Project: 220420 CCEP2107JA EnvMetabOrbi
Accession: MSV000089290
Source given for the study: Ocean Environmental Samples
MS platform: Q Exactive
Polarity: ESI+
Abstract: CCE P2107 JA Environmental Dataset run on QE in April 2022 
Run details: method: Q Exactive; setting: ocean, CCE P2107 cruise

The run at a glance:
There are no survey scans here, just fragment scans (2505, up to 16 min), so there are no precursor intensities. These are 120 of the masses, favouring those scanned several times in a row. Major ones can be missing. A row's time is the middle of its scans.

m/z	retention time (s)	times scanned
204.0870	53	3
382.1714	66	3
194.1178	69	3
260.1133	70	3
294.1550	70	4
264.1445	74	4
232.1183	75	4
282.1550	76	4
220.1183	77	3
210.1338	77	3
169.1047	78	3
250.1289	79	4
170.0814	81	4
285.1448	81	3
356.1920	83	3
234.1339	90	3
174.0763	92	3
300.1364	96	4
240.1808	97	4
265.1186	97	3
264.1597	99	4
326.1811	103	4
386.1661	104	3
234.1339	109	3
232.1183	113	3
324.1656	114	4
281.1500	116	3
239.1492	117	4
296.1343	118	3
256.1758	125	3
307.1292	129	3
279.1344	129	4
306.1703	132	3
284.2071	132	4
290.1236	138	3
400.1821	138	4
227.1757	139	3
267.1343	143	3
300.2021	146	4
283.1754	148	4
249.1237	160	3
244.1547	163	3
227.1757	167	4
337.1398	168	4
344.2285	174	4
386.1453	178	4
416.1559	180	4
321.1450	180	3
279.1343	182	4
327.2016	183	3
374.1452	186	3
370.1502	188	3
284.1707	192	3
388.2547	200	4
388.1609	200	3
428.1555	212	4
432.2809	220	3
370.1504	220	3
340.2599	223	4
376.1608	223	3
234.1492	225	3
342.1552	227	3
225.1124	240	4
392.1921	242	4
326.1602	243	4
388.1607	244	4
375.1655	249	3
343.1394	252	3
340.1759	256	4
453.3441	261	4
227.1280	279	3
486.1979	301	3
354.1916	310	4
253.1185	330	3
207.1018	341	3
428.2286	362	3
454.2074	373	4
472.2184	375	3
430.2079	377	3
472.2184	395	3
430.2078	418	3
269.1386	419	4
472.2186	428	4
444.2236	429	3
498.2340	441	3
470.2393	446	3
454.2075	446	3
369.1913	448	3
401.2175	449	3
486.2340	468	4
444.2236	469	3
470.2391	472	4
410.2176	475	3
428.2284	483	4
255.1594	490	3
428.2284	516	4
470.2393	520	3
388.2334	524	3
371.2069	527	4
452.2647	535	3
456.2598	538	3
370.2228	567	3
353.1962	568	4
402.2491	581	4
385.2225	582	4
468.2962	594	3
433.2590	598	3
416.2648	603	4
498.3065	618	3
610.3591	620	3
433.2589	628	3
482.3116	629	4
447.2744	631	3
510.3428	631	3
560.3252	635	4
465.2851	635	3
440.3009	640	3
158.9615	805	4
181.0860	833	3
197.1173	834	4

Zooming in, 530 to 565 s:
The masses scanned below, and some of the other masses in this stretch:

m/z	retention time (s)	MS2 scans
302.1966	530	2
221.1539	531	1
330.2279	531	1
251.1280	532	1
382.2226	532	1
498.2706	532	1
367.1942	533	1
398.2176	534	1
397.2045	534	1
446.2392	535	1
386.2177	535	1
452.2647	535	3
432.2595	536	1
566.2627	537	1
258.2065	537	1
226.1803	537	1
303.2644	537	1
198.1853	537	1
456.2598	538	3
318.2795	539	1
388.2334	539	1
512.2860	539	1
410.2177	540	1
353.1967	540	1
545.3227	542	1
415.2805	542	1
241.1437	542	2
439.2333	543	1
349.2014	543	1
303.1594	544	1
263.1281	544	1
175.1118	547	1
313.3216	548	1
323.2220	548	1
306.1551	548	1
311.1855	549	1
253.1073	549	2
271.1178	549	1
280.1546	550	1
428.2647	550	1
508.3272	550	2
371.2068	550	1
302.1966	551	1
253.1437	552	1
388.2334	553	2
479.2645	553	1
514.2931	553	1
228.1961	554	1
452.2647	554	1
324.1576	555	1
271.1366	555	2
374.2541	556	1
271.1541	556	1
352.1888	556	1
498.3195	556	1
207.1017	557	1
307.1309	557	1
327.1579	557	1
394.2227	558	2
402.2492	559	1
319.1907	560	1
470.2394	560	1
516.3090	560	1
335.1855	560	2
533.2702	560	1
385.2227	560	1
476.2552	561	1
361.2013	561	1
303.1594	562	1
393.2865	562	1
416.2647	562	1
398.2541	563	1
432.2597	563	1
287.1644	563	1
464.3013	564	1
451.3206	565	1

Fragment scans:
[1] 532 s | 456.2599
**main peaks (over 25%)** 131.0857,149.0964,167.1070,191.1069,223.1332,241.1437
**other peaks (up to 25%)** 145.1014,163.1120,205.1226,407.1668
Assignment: Likely formula C23H34O8 ([M+NH4]+, ion C23H38NO8+). Estimated probability 0.98.
Peak assignments: 241.1437 C13H21O4+ | 223.1332 C13H19O3+ | 205.1226 C13H17O2+ | 191.1069 C12H15O2+ | 167.1070 C10H15O2+ | 163.1120 C11H15O+ | 149.0964 C10H13O+ | 145.1014 C11H13+ | 131.0857 C10H11+

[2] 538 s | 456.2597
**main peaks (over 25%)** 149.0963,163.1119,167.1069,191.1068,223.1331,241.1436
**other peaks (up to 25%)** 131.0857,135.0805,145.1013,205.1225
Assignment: Likely formula C23H34O8 ([M+NH4]+, ion C23H38NO8+). Estimated probability 0.99.
Peak assignments: 241.1436 C13H21O4+ | 223.1331 C13H19O3+ | 205.1225 C13H17O2+ | 191.1068 C12H15O2+ | 167.1069 C10H15O2+ | 163.1119 C11H15O+ | 149.0963 C10H13O+ | 145.1013 C11H13+ | 135.0805 C9H11O+ | 131.0857 C10H11+

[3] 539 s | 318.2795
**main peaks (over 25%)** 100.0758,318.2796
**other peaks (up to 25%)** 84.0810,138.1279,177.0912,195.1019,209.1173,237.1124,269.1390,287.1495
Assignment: The ion is C21H36NO+. Estimated probability 0.96.
Peak assignments: 318.2796 C21H36NO+ (precursor) | 138.1279 C9H16N+ | 100.0758 C5H10NO+ | 84.0810 C5H10N+

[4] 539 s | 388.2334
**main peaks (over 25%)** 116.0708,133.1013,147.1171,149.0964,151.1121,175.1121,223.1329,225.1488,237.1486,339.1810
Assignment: The ion is C19H34NO7+. Estimated probability 1.00.
Peak assignments: 339.1810 C18H27O6+ | 237.1486 C14H21O3+ | 225.1488 C13H21O3+ | 223.1329 C13H19O3+ | 175.1121 C12H15O+ | 151.1121 C10H15O+ | 149.0964 C10H13O+ | 147.1171 C11H15+ | 133.1013 C10H13+

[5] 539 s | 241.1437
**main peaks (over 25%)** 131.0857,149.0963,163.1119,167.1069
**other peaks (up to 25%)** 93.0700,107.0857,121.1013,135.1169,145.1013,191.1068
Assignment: The ion is C13H21O4+. Estimated probability 1.00.
Peak assignments: 191.1068 C12H15O2+ | 167.1069 C10H15O2+ loss of C3H6O2 | 163.1119 C11H15O+ loss of C2H6O3 | 149.0963 C10H13O+ loss of C3H8O3 | 145.1013 C11H13+ | 135.1169 C10H15+ | 131.0857 C10H11+ | 121.1013 C9H13+ | 107.0857 C8H11+ | 93.0700 C7H9+

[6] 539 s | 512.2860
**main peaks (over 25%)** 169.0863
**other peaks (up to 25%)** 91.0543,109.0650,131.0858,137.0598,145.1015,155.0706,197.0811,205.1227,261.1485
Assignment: Best ion formula, uncertain: C26H42NO9+. Estimated probability 0.78.
Peak assignments: 261.1485 C16H21O3+ | 205.1227 C13H17O2+ | 197.0811 C10H13O4+ | 169.0863 C9H13O3+ | 155.0706 C8H11O3+ | 145.1015 C11H13+ | 137.0598 C8H9O2+ | 131.0858 C10H11+ | 109.0650 C7H9O+ | 91.0543 C7H7+

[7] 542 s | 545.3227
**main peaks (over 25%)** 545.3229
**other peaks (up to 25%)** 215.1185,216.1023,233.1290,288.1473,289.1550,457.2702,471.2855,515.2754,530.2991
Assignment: Best ion formula, uncertain: C30H45N2O7+. Estimated probability 0.72.
Peak assignments: 545.3229 C30H45N2O7+ (precursor) | 530.2991 C29H42N2O7+• | 515.2754 C28H39N2O7+ loss of C2H6 | 471.2855 C27H39N2O5+ loss of C3H6O2 | 457.2702 C26H37N2O5+ loss of C4H8O2 | 289.1550 C16H21N2O3+ | 288.1473 C16H20N2O3+• | 233.1290 C13H17N2O2+ | 216.1023 C13H14NO2+ | 215.1185 C13H15N2O+

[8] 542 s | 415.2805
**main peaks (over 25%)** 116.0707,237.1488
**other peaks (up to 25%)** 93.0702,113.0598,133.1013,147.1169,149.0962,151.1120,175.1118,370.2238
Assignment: Tentative formulas, best first: C21H39N2O6+, score 0.66. Assuming C21H39N2O6+: assigned ions: 370.2238 C19H32NO6+, 237.1488 C14H21O3+, 175.1118 C12H15O+, 151.1120 C10H15O+, 149.0962 C10H13O+, 147.1169 C11H15+, 133.1013 C10H13+, 116.0707 C5H10NO2+, 113.0598 C6H9O2+, 93.0702 C7H9+.

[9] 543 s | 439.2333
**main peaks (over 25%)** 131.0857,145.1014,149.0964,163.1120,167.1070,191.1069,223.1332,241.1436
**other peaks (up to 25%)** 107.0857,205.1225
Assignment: Appears at about the same time as scan 1, and together they fit one molecule, C23H34O8, as [M+NH4]+ there and [M+H]+ here. That would make the ion C23H35O8+.
Peak assignments: 241.1436 C13H21O4+ | 223.1332 C13H19O3+ | 205.1225 C13H17O2+ | 191.1069 C12H15O2+ | 167.1070 C10H15O2+ | 163.1120 C11H15O+ | 149.0964 C10H13O+ | 145.1014 C11H13+ | 131.0857 C10H11+ | 107.0857 C8H11+

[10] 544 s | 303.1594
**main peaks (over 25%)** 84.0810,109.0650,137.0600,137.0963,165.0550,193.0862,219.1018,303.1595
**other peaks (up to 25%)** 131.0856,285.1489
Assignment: Precursor loses H2O to 285.1489. Small ions: 137.0963 C9H13O+, 137.0600 C8H9O2+, 131.0856 C10H11+, 109.0650 C7H9O+, 84.0810 C5H10N+. Possible markers: 84.0810 (lysine or pipecolate immonium).

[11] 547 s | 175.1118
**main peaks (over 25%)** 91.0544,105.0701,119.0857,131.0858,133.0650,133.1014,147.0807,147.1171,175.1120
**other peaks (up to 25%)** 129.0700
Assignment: The ion is C12H15O+. Estimated probability 1.00.
Peak assignments: 175.1120 C12H15O+ (precursor) | 147.1171 C11H15+ loss of CO | 147.0807 C10H11O+ loss of C2H4 | 133.1014 C10H13+ loss of C2H2O | 133.0650 C9H9O+ loss of C3H6 | 131.0858 C10H11+ loss of C2H4O | 129.0700 C10H9+ loss of C2H6O | 119.0857 C9H11+ loss of C3H4O | 105.0701 C8H9+ loss of C4H6O | 91.0544 C7H7+ loss of C5H8O

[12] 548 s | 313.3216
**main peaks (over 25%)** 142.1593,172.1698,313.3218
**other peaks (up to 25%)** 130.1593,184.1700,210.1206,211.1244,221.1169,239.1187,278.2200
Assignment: Likely formula C19H40N2O ([M+H]+, ion C19H41N2O+). Estimated probability 0.99. Class: Carboxylic acids and derivatives.
Peak assignments: 313.3218 C19H41N2O+ (precursor) | 172.1698 C10H22NO+ | 142.1593 C9H20N+
Structure candidates for C19H40N2O [M+H]+, most likely first: CCCCCCCCNCCC(=O)NCCCCCCCC (in silico) (0.10) | none of these (0.90)

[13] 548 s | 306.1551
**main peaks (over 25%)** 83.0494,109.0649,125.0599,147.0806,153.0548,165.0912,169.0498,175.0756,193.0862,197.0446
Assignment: Likely formula C13H20O7 ([M+NH4]+, ion C13H24NO7+). Estimated probability 0.97.
Peak assignments: 193.0862 C11H13O3+ | 175.0756 C11H11O2+ | 165.0912 C10H13O2+ | 153.0548 C8H9O3+ | 147.0806 C10H11O+ | 125.0599 C7H9O2+ | 109.0649 C7H9O+ | 83.0494 C5H7O+

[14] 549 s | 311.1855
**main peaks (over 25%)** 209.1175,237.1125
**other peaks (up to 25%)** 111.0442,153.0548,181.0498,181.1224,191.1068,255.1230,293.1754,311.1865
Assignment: Likely formula C17H26O5 ([M+H]+, ion C17H27O5+). Estimated probability 0.83.
Peak assignments: 311.1865 C17H27O5+ (precursor) | 293.1754 C17H25O4+ loss of H2O | 255.1230 C13H19O5+ loss of C4H8 | 237.1125 C13H17O4+ loss of C4H10O | 209.1175 C12H17O3+ | 191.1068 C12H15O2+ | 181.0498 C9H9O4+ | 153.0548 C8H9O3+ | 111.0442 C6H7O2+

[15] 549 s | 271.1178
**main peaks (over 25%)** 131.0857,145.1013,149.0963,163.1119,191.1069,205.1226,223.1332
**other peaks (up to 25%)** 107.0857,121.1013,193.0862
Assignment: The ion is C13H19O6+. Estimated probability 0.95.
Peak assignments: 193.0862 C11H13O3+ loss of C2H6O3 | 191.1069 C12H15O2+ loss of CH4O4 | 163.1119 C11H15O+ | 149.0963 C10H13O+ | 145.1013 C11H13+ | 131.0857 C10H11+ | 121.1013 C9H13+ | 107.0857 C8H11+

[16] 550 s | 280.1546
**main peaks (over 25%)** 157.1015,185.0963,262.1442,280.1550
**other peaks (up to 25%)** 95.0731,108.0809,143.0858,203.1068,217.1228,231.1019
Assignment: The ion is C15H22NO4+. Estimated probability 0.99.
Peak assignments: 280.1550 C15H22NO4+ (precursor) | 262.1442 C15H20NO3+ loss of H2O | 231.1019 C14H15O3+ | 217.1228 C14H17O2+ loss of CH5NO2 | 203.1068 C13H15O2+ loss of C2H7NO2 | 185.0963 C13H13O+ | 157.1015 C12H13+ | 143.0858 C11H11+ | 108.0809 C7H10N+

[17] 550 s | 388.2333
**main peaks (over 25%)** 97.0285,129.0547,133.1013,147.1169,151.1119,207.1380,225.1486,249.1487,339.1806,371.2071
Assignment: Likely formula C19H30O7 ([M+NH4]+, ion C19H34NO7+). Estimated probability 0.99.
Peak assignments: 371.2071 C19H31O7+ loss of NH3 | 339.1806 C18H27O6+ | 225.1486 C13H21O3+ | 207.1380 C13H19O2+ | 151.1119 C10H15O+ | 147.1169 C11H15+ | 133.1013 C10H13+ | 129.0547 C6H9O3+ | 97.0285 C5H5O2+

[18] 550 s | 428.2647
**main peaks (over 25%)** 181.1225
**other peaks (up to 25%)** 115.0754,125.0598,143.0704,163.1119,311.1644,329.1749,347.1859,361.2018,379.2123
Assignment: Likely formula C22H34O7 ([M+NH4]+, ion C22H38NO7+). Estimated probability 0.88.
Peak assignments: 379.2123 C21H31O6+ | 361.2018 C21H29O5+ | 347.1859 C20H27O5+ | 329.1749 C20H25O4+ | 311.1644 C20H23O3+ | 181.1225 C11H17O2+ | 163.1119 C11H15O+ | 143.0704 C7H11O3+ | 125.0598 C7H9O2+ | 115.0754 C6H11O2+

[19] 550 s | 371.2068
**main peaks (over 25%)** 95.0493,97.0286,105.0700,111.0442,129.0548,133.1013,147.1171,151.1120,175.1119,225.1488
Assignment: Comes out with scan 17, and together they fit one molecule, C19H30O7, as [M+NH4]+ there and [M+H]+ here. So this ion is probably C19H31O7+.
Peak assignments: 225.1488 C13H21O3+ | 175.1119 C12H15O+ | 151.1120 C10H15O+ | 147.1171 C11H15+ | 133.1013 C10H13+ | 129.0548 C6H9O3+ | 111.0442 C6H7O2+ | 105.0700 C8H9+ | 97.0286 C5H5O2+ | 95.0493 C6H7O+

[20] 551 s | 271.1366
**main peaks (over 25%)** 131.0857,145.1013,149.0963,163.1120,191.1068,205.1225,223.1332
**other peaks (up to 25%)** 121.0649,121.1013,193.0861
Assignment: Best ion formula, uncertain: C14H23O3S+. Estimated probability 0.75.
Peak assignments: 223.1332 C13H19O3+ loss of CH4S | 205.1225 C13H17O2+ | 193.0861 C11H13O3+ | 191.1068 C12H15O2+ | 163.1120 C11H15O+ | 149.0963 C10H13O+ | 145.1013 C11H13+ | 131.0857 C10H11+ | 121.1013 C9H13+ | 121.0649 C8H9O+

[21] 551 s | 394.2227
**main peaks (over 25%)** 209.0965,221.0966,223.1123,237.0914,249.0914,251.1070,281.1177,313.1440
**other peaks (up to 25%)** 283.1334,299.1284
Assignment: Likely formula C21H28O6 ([M+NH4]+, ion C21H32NO6+). Much of the strong signal is not assigned to this ion.

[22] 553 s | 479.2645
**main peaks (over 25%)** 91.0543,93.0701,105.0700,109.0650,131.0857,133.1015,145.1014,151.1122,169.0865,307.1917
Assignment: The ion is C26H39O8+. Estimated probability 0.98.
Peak assignments: 307.1917 C18H27O4+ | 169.0865 C9H13O3+ | 151.1122 C10H15O+ | 145.1014 C11H13+ | 133.1015 C10H13+ | 131.0857 C10H11+ | 109.0650 C7H9O+ | 105.0700 C8H9+ | 93.0701 C7H9+ | 91.0543 C7H7+
Structure candidates for C26H38O8 [M+H]+, most likely first: Atranone L, COC(=O)C1C2C(=O)C(C)CCC3(C)OC(=O)C(OC)=C(C(C)C)C3CC=C(C)C2OC1(C)O (0.07) | Atranone O, COC(=O)CC1C(=O)C(C)CCC2(C)OC(=O)C(OC)=C(C(C)C)C2CC=C(C)C1OC(C)=O (0.03) | none of these (0.90)

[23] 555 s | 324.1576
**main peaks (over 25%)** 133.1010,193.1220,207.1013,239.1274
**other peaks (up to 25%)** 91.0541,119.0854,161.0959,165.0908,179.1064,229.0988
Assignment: Likely formula C14H23ClO5 ([M+NH4]+, ion C14H27ClNO5+). Estimated probability 0.90.
Peak assignments: 229.0988 C12H18ClO2+ | 193.1220 C12H17O2+ | 179.1064 C11H15O2+ | 165.0908 C10H13O2+ | 161.0959 C11H13O+ | 133.1010 C10H13+ | 119.0854 C9H11+ | 91.0541 C7H7+

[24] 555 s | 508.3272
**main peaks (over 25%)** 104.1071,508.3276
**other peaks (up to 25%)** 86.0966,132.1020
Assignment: Likely CCC=CCC=CCC=CCC=CCC=CCC(=O)OCC(O)COC(OCC[N+](C)(C)C)C(=O)[O-] or a close isomer (C28H45NO7, [M+H]+). Estimated probability 0.71.
Peak assignments: 508.3276 C28H46NO7+ (precursor) | 132.1020 C6H14NO2+ | 104.1071 C5H14NO+ | 86.0966 C5H12N+

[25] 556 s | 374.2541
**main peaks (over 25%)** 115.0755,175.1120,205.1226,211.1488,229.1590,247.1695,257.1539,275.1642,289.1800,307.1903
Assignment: Likely formula C19H32O6 ([M+NH4]+, ion C19H36NO6+). Estimated probability 0.96.
Peak assignments: 307.1903 C18H27O4+ | 289.1800 C18H25O3+ | 275.1642 C17H23O3+ | 257.1539 C17H21O2+ | 247.1695 C16H23O2+ | 229.1590 C16H21O+ | 211.1488 C16H19+ | 205.1226 C13H17O2+ | 175.1120 C12H15O+ | 115.0755 C6H11O2+

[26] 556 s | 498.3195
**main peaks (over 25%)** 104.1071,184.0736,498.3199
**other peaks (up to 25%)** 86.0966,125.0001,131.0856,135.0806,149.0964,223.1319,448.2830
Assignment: Likely formula C23H48NO8P ([M+H]+, ion C23H49NO8P+). Estimated probability 0.95.
Peak assignments: 498.3199 C23H49NO8P+ (precursor) | 448.2830 C22H43NO6P+ | 184.0736 C5H15NO4P+ | 149.0964 C10H13O+ | 135.0806 C9H11O+ | 131.0856 C10H11+ | 125.0001 C2H6O4P+ | 104.1071 C5H14NO+ | 86.0966 C5H12N+

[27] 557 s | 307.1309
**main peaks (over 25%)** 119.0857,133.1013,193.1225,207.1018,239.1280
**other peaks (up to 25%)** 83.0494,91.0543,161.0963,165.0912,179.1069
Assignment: Comes out with scan 23, and together they fit one molecule, C14H23ClO5, as [M+NH4]+ there and [M+H]+ here. So this ion is probably C14H24ClO5+.
Peak assignments: 239.1280 C13H19O4+ | 207.1018 C12H15O3+ | 193.1225 C12H17O2+ | 179.1069 C11H15O2+ | 165.0912 C10H13O2+ | 161.0963 C11H13O+ | 133.1013 C10H13+ | 119.0857 C9H11+ | 91.0543 C7H7+ | 83.0494 C5H7O+

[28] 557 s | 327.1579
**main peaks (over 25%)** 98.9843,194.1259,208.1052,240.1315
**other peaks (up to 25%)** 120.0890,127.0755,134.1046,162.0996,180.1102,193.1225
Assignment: Small ions: 127.0755 C7H11O2+.

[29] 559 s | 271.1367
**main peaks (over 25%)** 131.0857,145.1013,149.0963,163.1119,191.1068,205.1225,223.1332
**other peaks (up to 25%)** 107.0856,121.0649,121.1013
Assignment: Best ion formula, uncertain: C14H23O3S+. Estimated probability 0.75.
Peak assignments: 223.1332 C13H19O3+ loss of CH4S | 205.1225 C13H17O2+ | 191.1068 C12H15O2+ | 163.1119 C11H15O+ | 149.0963 C10H13O+ | 145.1013 C11H13+ | 131.0857 C10H11+ | 121.1013 C9H13+ | 121.0649 C8H9O+ | 107.0856 C8H11+

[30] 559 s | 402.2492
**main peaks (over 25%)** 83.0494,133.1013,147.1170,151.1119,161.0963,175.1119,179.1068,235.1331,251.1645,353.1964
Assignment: Best ion formula, uncertain: C20H36NO7+. Estimated probability 0.57.
Peak assignments: 353.1964 C19H29O6+ | 251.1645 C15H23O3+ | 179.1068 C11H15O2+ | 175.1119 C12H15O+ | 161.0963 C11H13O+ | 151.1119 C10H15O+ | 147.1170 C11H15+ | 133.1013 C10H13+ | 83.0494 C5H7O+

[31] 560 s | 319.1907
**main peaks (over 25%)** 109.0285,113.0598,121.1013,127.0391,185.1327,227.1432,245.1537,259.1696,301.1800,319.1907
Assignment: The ion is C19H27O4+. Estimated probability 1.00.
Peak assignments: 319.1907 C19H27O4+ (precursor) | 301.1800 C19H25O3+ loss of H2O | 259.1696 C17H23O2+ loss of C2H4O2 | 245.1537 C16H21O2+ loss of C3H6O2 | 227.1432 C16H19O+ loss of C3H8O3 | 185.1327 C14H17+ | 127.0391 C6H7O3+ | 121.1013 C9H13+ | 113.0598 C6H9O2+ | 109.0285 C6H5O2+

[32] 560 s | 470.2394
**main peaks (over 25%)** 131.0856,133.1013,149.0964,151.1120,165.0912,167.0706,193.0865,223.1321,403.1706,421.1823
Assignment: The ion is C23H36NO9+. This scan alone may not settle the call. Estimated probability 0.94.
Peak assignments: 193.0865 C11H13O3+ | 167.0706 C9H11O3+ | 165.0912 C10H13O2+ | 151.1120 C10H15O+ | 149.0964 C10H13O+ | 133.1013 C10H13+ | 131.0856 C10H11+

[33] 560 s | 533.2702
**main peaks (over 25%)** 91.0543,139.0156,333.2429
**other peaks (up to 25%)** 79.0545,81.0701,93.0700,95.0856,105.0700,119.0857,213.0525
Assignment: Small ions: 119.0857 C9H11+, 105.0700 C8H9+, 95.0856 C7H11+, 93.0700 C7H9+, 91.0543 C7H7+, 81.0701 C6H9+, 79.0545 C6H7+. Possible markers: 91.0543 (benzyl or tropylium). Tentative formulas, best first: C26H46O7PS+, score 0.11.

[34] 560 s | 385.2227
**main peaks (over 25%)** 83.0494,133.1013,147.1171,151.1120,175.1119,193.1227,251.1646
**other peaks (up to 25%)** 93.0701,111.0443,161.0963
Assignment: Likely formula C20H32O7 ([M+H]+, ion C20H33O7+). Estimated probability 0.85.
Peak assignments: 251.1646 C15H23O3+ | 193.1227 C12H17O2+ | 175.1119 C12H15O+ | 161.0963 C11H13O+ | 151.1120 C10H15O+ | 147.1171 C11H15+ | 133.1013 C10H13+ | 111.0443 C6H7O2+ | 93.0701 C7H9+ | 83.0494 C5H7O+

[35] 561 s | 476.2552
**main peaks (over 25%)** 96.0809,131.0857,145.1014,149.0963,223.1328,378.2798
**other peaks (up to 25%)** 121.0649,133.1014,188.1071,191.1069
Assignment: Tentative formulas, best first: C28H34N3O4+, score 0.51. Top candidate: [M+H]+ of C28H33N3O4. Assuming C28H34N3O4+: peaks explained: 223.1328 C13H19O3+, 191.1069 C12H15O2+, 188.1071 C12H14NO+, 149.0963 C10H13O+, 145.1014 C11H13+, 133.1014 C10H13+, 131.0857 C10H11+, 121.0649 C8H9O+, 96.0809 C6H10N+.

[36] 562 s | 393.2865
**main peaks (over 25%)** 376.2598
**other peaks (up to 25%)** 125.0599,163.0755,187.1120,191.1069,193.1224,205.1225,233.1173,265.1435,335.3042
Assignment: Best ion formula, uncertain: C21H37N4O3+. The call may need more than this one scan. Estimated probability 0.68.
Peak assignments: 376.2598 C21H34N3O3+ loss of NH3 | 265.1435 C13H19N3O3+• | 233.1173 C14H17O3+ | 205.1225 C13H17O2+ | 193.1224 C12H17O2+ | 191.1069 C12H15O2+ | 187.1120 C13H15O+ | 163.0755 C10H11O2+ | 125.0599 C7H9O2+
Structure candidates for C21H33N3O3 [M+NH4]+, most likely first: CC(C)(C)C(=O)Nc1cc(NC(=O)C(C)(C)C)cc(NC(=O)C(C)(C)C)c1 (0.41) | N-[3,5-bis(2-methylbutanoylamino)phenyl]-2-methylbutanamide, CCC(C)C(=O)Nc1cc(NC(=O)C(C)CC)cc(NC(=O)C(C)CC)c1 (0.03) | none of these (0.56)

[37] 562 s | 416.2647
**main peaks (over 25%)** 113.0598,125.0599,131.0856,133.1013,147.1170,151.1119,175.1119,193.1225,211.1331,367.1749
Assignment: Best ion formula, uncertain: C21H38NO7+. Estimated probability 0.57.
Peak assignments: 211.1331 C12H19O3+ | 193.1225 C12H17O2+ | 175.1119 C12H15O+ | 151.1119 C10H15O+ | 147.1170 C11H15+ | 133.1013 C10H13+ | 131.0856 C10H11+ | 125.0599 C7H9O2+ | 113.0598 C6H9O2+

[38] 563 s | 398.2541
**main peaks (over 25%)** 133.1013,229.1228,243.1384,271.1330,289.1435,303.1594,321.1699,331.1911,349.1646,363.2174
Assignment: Likely formula C21H32O6 ([M+NH4]+, ion C21H36NO6+). Estimated probability 0.94.
Peak assignments: 363.2174 C21H31O5+ loss of H2O + NH3 | 331.1911 C20H27O4+ | 321.1699 C18H25O5+ | 303.1594 C18H23O4+ | 133.1013 C10H13+

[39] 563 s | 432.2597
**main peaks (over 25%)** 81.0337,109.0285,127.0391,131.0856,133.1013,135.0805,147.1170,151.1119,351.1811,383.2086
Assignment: Best ion formula, uncertain: C21H38NO8+. Estimated probability 0.66.
Peak assignments: 351.1811 C19H27O6+ | 151.1119 C10H15O+ | 147.1170 C11H15+ | 135.0805 C9H11O+ | 133.1013 C10H13+ | 131.0856 C10H11+ | 127.0391 C6H7O3+ | 109.0285 C6H5O2+ | 81.0337 C5H5O+

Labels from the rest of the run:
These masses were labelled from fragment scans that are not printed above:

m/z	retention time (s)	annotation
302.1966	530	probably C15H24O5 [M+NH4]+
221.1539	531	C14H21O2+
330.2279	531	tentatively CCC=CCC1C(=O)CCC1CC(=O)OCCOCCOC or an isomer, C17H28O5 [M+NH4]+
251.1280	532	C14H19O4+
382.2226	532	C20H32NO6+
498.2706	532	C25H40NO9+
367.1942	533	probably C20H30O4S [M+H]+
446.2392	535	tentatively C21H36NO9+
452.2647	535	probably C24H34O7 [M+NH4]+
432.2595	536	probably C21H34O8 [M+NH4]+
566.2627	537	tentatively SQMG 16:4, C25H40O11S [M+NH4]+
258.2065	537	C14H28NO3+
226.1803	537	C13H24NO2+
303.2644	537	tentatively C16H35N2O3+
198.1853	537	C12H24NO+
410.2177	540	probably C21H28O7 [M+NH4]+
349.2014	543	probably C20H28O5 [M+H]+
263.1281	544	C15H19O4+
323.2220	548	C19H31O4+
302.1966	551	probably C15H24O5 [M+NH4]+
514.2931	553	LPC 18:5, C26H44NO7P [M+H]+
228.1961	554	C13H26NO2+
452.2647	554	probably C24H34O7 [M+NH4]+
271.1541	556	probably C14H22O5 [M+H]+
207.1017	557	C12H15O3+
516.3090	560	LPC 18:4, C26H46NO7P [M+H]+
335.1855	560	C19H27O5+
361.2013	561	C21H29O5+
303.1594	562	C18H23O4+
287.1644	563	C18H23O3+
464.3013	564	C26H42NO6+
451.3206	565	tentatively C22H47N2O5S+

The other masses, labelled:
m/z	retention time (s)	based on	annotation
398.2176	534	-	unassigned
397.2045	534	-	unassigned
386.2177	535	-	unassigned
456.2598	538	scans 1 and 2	probably C23H34O8 [M+NH4]+
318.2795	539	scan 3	C21H36NO+
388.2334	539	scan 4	C19H34NO7+
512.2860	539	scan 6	tentatively C26H42NO9+
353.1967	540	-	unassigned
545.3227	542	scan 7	tentatively C30H45N2O7+
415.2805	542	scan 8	unassigned
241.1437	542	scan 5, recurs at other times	C13H21O4+ (perhaps background, or a peak's tail)
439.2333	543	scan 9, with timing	probably [M+H]+ of the molecule that gives 456.2598 (C23H34O8)
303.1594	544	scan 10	unassigned
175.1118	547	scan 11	C12H15O+
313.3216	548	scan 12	probably C19H40N2O [M+H]+
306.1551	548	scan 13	probably C13H20O7 [M+NH4]+
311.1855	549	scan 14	probably C17H26O5 [M+H]+
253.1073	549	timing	probably [M+H-2H2O]+ of the molecule that gives 306.1551 (C13H20O7)
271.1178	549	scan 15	C13H19O6+
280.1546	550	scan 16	C15H22NO4+
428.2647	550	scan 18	probably C22H34O7 [M+NH4]+
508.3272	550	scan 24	likely CCC=CCC=CCC=CCC=CCC=CCC(=O)OCC(O)COC(OCC[N+](C)(C)C)C(=O)[O-] or an isomer, C28H45NO7 [M+H]+
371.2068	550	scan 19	probably C19H30O7 [M+H]+
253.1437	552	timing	probably [M+H-H2O]+ of the molecule that gives 271.1541 (C14H22O5)
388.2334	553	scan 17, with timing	probably [M+NH4]+ of the molecule that gives 371.2068 (C19H30O7)
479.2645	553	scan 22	C26H39O8+
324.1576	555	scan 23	probably C14H23ClO5 [M+NH4]+
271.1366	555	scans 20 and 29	tentatively C14H23O3S+
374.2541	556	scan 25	probably C19H32O6 [M+NH4]+
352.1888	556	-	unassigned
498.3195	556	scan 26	probably C23H48NO8P [M+H]+
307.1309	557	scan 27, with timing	probably [M+H]+ of the molecule that gives 324.1576 (C14H23ClO5)
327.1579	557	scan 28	unassigned
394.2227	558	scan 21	probably C21H28O6 [M+NH4]+ (the spectrum may be mixed)
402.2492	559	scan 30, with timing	probably [M+NH4]+ of the molecule that gives 385.2227 (C20H32O7)
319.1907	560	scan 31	C19H27O4+
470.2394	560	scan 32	probably C23H36NO9+
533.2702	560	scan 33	unassigned
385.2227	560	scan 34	probably C20H32O7 [M+H]+
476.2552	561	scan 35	unassigned
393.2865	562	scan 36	tentatively C21H37N4O3+
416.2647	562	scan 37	tentatively C21H38NO7+
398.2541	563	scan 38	probably C21H32O6 [M+NH4]+
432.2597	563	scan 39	tentatively C21H38NO8+

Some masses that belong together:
- At 538 s, 2 masses probably come from one molecule, C23H34O8: 456.2598 [M+NH4]+ and 439.2333 [M+H]+.
- At 548 s, 2 masses probably come from one molecule, C13H20O7: 306.1551 [M+NH4]+ and 253.1073 [M+H-2H2O]+.
- At 550 s, 2 masses probably come from one molecule, C19H30O7: 371.2068 [M+H]+ and 388.2334 [M+NH4]+.
- At 555 s, 2 masses probably come from one molecule, C14H23ClO5: 324.1576 [M+NH4]+ and 307.1309 [M+H]+.
- At 556 s, 2 masses probably come from one molecule, C14H22O5: 271.1541 [M+H]+ and 253.1437 [M+H-H2O]+.
- At 560 s, 2 masses probably come from one molecule, C20H32O7: 385.2227 [M+H]+ and 402.2492 [M+NH4]+.